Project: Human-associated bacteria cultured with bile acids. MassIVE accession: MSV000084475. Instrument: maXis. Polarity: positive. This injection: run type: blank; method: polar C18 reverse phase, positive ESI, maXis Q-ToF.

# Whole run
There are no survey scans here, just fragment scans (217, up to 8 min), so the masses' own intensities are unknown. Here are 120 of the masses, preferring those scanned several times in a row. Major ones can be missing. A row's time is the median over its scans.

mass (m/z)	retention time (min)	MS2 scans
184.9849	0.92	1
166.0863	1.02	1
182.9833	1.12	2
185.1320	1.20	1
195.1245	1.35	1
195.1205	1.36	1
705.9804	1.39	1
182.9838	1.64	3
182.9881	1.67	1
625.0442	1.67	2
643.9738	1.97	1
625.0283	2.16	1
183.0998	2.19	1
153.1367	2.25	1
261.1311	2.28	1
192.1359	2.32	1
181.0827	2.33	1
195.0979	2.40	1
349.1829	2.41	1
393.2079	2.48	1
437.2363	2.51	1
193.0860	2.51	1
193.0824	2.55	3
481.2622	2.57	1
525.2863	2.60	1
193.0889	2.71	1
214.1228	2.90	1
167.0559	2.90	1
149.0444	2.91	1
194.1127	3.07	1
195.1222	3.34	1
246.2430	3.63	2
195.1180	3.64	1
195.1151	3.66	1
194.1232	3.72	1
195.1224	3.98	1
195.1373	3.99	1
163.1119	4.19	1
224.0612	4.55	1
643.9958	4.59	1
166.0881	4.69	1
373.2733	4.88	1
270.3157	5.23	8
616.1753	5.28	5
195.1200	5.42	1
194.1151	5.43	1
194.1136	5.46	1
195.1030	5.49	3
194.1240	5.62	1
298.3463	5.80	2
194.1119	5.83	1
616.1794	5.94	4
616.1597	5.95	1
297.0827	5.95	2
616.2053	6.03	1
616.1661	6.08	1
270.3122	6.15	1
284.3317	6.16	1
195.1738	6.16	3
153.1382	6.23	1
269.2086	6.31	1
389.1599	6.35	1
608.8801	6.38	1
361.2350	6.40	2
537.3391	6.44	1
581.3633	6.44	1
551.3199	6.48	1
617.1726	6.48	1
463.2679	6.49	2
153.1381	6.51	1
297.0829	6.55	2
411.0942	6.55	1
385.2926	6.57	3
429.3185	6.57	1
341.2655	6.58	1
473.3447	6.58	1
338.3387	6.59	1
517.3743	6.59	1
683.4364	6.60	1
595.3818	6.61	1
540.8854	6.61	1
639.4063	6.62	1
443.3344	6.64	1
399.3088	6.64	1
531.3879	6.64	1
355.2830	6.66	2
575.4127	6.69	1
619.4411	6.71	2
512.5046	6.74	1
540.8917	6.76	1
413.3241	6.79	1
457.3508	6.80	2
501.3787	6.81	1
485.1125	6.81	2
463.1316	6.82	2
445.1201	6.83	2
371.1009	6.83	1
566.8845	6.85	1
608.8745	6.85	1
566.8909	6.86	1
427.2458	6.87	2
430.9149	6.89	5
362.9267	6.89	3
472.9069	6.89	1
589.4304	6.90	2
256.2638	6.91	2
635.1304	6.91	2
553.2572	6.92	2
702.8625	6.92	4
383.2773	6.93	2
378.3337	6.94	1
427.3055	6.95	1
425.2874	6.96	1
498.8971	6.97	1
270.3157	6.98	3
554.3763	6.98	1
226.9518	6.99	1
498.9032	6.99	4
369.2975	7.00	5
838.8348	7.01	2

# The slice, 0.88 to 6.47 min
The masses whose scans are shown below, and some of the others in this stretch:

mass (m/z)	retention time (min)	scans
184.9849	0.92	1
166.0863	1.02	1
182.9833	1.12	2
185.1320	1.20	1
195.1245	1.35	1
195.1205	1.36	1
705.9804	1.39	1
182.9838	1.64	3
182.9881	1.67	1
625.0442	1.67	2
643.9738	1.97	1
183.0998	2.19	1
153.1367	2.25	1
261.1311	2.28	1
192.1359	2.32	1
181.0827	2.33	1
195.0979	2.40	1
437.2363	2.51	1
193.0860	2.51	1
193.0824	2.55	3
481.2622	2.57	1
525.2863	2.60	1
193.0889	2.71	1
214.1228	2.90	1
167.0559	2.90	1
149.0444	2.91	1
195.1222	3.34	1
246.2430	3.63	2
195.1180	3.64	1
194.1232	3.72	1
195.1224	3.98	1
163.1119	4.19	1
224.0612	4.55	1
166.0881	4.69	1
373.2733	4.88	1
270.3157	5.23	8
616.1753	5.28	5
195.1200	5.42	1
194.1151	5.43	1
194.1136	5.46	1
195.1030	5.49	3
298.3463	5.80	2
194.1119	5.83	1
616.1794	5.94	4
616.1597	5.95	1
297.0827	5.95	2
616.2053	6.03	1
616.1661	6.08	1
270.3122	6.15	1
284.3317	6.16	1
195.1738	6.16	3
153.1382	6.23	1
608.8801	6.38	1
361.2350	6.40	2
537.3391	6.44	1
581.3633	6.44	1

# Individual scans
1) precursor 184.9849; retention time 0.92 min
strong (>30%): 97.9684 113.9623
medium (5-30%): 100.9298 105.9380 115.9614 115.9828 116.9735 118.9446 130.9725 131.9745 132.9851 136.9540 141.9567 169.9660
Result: Likely inorganic or metal-containing ion.

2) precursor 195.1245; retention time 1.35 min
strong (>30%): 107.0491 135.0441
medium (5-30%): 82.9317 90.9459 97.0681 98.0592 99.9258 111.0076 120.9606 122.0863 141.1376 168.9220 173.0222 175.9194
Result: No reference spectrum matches. Formula: undetermined.

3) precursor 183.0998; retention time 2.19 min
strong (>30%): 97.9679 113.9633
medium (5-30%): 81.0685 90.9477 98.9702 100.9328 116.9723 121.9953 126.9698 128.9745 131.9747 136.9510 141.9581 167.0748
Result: Likely inorganic or metal-containing ion.

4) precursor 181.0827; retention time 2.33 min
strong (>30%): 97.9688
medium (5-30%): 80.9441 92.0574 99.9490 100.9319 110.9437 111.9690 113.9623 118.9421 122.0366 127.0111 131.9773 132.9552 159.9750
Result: Likely inorganic or metal-containing ion. This scan alone may not settle the call.

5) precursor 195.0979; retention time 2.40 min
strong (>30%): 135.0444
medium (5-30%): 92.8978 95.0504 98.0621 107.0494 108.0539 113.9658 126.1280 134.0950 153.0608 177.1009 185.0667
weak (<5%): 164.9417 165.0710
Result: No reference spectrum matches. Formula: undetermined.

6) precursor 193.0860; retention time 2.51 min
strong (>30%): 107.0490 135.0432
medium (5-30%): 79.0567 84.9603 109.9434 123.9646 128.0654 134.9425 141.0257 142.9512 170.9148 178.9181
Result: Ion C11H13O3+, likely [M+H]+ of C11H12O3; structure open. This scan alone may not settle the call.
Ranked candidates for C11H12O3 [M+H]+: Piperonyl acetone, CC(=O)CCc1ccc2c(c1)OCO2: 0.21; 2,2-dimethyl-4H-1,3-benzodioxine-6-carbaldehyde, CC1(C)OCc2cc(C=O)ccc2O1: 0.07; other: 0.72
Peaks: 107.0490: C7H7O+ loss of C4H6O2; 135.0432: C8H7O2+ loss of C3H6O

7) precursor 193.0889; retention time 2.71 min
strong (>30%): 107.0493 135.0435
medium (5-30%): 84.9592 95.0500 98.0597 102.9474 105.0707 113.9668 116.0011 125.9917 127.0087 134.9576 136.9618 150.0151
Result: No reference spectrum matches. Formula: undetermined.

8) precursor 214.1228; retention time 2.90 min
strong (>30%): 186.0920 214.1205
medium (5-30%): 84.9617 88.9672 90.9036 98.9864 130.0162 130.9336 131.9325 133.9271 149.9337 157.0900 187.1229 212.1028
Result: Tentative composition C14H16NO+.
Peaks: 186.0920: C12H12NO+ loss of C2H4; 214.1205: C14H16NO+ (precursor)

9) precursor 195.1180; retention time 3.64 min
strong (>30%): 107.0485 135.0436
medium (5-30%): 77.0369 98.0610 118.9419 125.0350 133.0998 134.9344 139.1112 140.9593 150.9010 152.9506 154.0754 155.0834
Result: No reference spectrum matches. Formula: undetermined.

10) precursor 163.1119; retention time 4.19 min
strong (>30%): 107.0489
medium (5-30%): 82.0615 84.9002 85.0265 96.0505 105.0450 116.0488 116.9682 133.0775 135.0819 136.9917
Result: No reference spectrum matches. Formula: undetermined. Neutral losses: C4H8 to 107.0489. Small ions: 105.0450 C6H5N2+.

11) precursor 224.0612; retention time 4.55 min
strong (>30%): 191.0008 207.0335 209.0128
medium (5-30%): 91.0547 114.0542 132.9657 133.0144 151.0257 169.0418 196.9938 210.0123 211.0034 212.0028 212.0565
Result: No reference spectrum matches. Formula: undetermined. Neutral losses: NH3 to 207.0335.

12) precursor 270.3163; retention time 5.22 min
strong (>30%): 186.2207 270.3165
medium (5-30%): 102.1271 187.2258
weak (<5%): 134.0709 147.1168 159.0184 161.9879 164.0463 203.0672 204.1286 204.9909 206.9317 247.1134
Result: The ion is C18H40N+. This scan alone may not settle the call.
Peaks: 102.1271: C6H16N+; 186.2207: C12H28N+ loss of C6H12; 270.3165: C18H40N+ (precursor)

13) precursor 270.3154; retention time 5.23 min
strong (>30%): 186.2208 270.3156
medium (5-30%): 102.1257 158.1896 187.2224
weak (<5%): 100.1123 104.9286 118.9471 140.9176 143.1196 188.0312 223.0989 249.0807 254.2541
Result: The ion is C18H40N+. This scan alone may not settle the call.
Peaks: 100.1123: C6H14N+; 158.1896: C10H24N+; 186.2208: C12H28N+ loss of C6H12; 270.3156: C18H40N+ (precursor)

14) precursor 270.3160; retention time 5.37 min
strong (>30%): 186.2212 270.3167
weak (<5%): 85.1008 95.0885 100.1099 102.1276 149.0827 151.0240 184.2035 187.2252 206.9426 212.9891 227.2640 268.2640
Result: The ion is C18H40N+. This scan alone may not settle the call.
Peaks: 85.1008: C6H13+; 102.1276: C6H16N+; 186.2212: C12H28N+ loss of C6H12; 270.3167: C18H40N+ (precursor)

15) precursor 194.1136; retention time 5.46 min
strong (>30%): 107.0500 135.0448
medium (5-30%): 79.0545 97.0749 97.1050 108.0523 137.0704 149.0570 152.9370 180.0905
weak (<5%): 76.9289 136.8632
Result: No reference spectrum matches. Formula: undetermined.

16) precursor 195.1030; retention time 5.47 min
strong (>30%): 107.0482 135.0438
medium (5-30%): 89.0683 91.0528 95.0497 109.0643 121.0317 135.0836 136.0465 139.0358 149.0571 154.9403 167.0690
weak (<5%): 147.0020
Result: Ion C11H15O3+, likely [M+H]+ of C11H14O3; structure open. This scan alone may not settle the call.
Ranked candidates for C11H14O3 [M+H]+: Ethyl 4-ethoxybenzoate, CCOC(=O)c1ccc(OCC)cc1: 0.12; other: 0.88
Peaks: 95.0497: C6H7O+; 107.0482: C7H7O+ loss of C4H8O2; 109.0643: C7H9O+ loss of C4H6O2; 135.0438: C8H7O2+ loss of C3H8O

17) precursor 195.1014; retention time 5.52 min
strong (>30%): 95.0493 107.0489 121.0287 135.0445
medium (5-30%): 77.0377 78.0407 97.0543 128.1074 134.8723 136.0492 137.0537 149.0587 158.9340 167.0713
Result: Ion C11H15O3+, likely [M+H]+ of C11H14O3; structure open. This scan alone may not settle the call.
Ranked candidates for C11H14O3 [M+H]+: Butyl paraben, CCCCOC(=O)c1ccc(O)cc1: 0.15; Isobutyl 4-hydroxybenzoate, CC(C)COC(=O)c1ccc(O)cc1: 0.05; other: 0.80
Peaks: 77.0377: C6H5+; 95.0493: C6H7O+; 107.0489: C7H7O+ loss of C4H8O2; 121.0287: C7H5O2+ loss of C4H10O; 135.0445: C8H7O2+ loss of C3H8O; 149.0587: C9H9O2+ loss of C2H6O

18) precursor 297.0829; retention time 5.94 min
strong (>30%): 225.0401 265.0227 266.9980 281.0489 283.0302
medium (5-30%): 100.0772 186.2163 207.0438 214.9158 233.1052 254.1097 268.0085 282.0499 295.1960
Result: Likely siloxane background ion. This scan alone may not settle the call.

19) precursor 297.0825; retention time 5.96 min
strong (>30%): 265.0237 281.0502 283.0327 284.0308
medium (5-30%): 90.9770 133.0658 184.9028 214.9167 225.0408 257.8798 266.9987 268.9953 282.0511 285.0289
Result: Likely siloxane background ion.

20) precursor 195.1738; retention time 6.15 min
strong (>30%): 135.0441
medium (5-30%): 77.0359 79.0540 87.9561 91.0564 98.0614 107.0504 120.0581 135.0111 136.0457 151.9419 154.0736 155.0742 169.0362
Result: The ion is C13H23O+. This scan alone may not settle the call. Some main peaks are unassigned, so the spectrum may be mixed.

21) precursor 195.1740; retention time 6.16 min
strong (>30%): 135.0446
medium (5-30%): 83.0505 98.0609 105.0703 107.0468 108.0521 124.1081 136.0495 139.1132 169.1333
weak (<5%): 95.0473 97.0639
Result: The ion is C13H23O+. This scan alone may not settle the call. Some main peaks are unassigned, so the spectrum may be mixed.

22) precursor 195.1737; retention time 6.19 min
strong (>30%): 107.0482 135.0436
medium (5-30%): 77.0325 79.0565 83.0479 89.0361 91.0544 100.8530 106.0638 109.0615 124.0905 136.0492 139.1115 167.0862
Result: The ion is C13H23O+. This scan alone may not settle the call. Some main peaks are unassigned, so the spectrum may be mixed.

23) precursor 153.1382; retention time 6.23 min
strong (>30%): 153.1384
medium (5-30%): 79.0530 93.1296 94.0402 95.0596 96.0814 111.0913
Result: Tentative composition C9H17N2+.

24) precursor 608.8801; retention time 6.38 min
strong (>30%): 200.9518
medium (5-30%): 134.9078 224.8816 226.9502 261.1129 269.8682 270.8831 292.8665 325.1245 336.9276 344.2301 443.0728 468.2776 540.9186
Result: Likely inorganic or metal-containing ion.

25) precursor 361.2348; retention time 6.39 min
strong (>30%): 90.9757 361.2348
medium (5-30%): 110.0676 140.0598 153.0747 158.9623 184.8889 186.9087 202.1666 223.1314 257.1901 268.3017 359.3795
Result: Tentative composition C20H34NaO4+. This scan alone may not settle the call.

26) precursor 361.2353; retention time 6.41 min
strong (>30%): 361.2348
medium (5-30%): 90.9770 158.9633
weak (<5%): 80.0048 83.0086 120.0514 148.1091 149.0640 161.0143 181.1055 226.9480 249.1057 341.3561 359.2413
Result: Tentative composition C20H34NaO4+. This scan alone may not settle the call.

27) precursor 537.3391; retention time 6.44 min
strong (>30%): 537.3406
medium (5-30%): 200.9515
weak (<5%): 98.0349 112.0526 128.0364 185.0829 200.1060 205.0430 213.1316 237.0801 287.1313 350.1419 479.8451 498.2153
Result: Tentative composition C28H50NaO8+. This scan alone may not settle the call.

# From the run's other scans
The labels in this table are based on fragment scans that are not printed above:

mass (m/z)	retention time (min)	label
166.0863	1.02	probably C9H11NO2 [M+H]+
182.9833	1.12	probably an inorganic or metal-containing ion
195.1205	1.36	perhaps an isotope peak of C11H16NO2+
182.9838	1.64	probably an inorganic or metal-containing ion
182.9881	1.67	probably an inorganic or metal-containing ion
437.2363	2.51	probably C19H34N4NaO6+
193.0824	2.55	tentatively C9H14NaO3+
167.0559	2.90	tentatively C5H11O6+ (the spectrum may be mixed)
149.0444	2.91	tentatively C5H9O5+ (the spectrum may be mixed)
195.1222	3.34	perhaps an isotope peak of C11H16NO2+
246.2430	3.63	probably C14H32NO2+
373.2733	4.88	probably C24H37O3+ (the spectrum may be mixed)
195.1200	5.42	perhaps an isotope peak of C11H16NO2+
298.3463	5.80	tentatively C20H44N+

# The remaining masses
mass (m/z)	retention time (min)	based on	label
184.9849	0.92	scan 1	probably an inorganic or metal-containing ion
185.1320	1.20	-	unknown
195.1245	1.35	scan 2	unknown
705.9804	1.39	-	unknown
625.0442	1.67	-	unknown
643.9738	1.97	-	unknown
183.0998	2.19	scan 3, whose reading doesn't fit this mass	unknown
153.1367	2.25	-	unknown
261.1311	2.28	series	probably a PEG-type polymer or detergent, one of a series with steps of C2H4O
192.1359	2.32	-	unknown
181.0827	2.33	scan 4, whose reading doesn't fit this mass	unknown
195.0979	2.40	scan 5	unknown
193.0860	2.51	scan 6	probably C11H12O3 [M+H]+
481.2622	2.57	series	probably a PEG-type polymer or detergent, one of a series with steps of C2H4O
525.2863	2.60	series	probably a PEG-type polymer or detergent, one of a series with steps of C2H4O
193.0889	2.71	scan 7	unknown
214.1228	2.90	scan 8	tentatively C14H16NO+
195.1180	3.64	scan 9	unknown
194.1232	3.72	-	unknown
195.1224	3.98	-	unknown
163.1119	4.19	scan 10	unknown
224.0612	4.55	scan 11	unknown
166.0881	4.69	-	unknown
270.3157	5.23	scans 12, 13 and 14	probably C18H40N+
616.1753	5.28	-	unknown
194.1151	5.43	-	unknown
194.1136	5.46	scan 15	unknown
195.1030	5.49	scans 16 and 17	probably C11H14O3 [M+H]+
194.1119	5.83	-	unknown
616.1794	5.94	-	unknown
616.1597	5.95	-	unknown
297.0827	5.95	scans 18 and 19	probably a siloxane background ion
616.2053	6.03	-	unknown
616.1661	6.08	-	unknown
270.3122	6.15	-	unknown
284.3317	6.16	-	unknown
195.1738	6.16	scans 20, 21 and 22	probably C13H23O+ (the spectrum may be mixed)
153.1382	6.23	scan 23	tentatively C9H17N2+
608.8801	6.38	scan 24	probably an inorganic or metal-containing ion
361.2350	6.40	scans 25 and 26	tentatively C20H34NaO4+
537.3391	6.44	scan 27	tentatively C28H50NaO8+
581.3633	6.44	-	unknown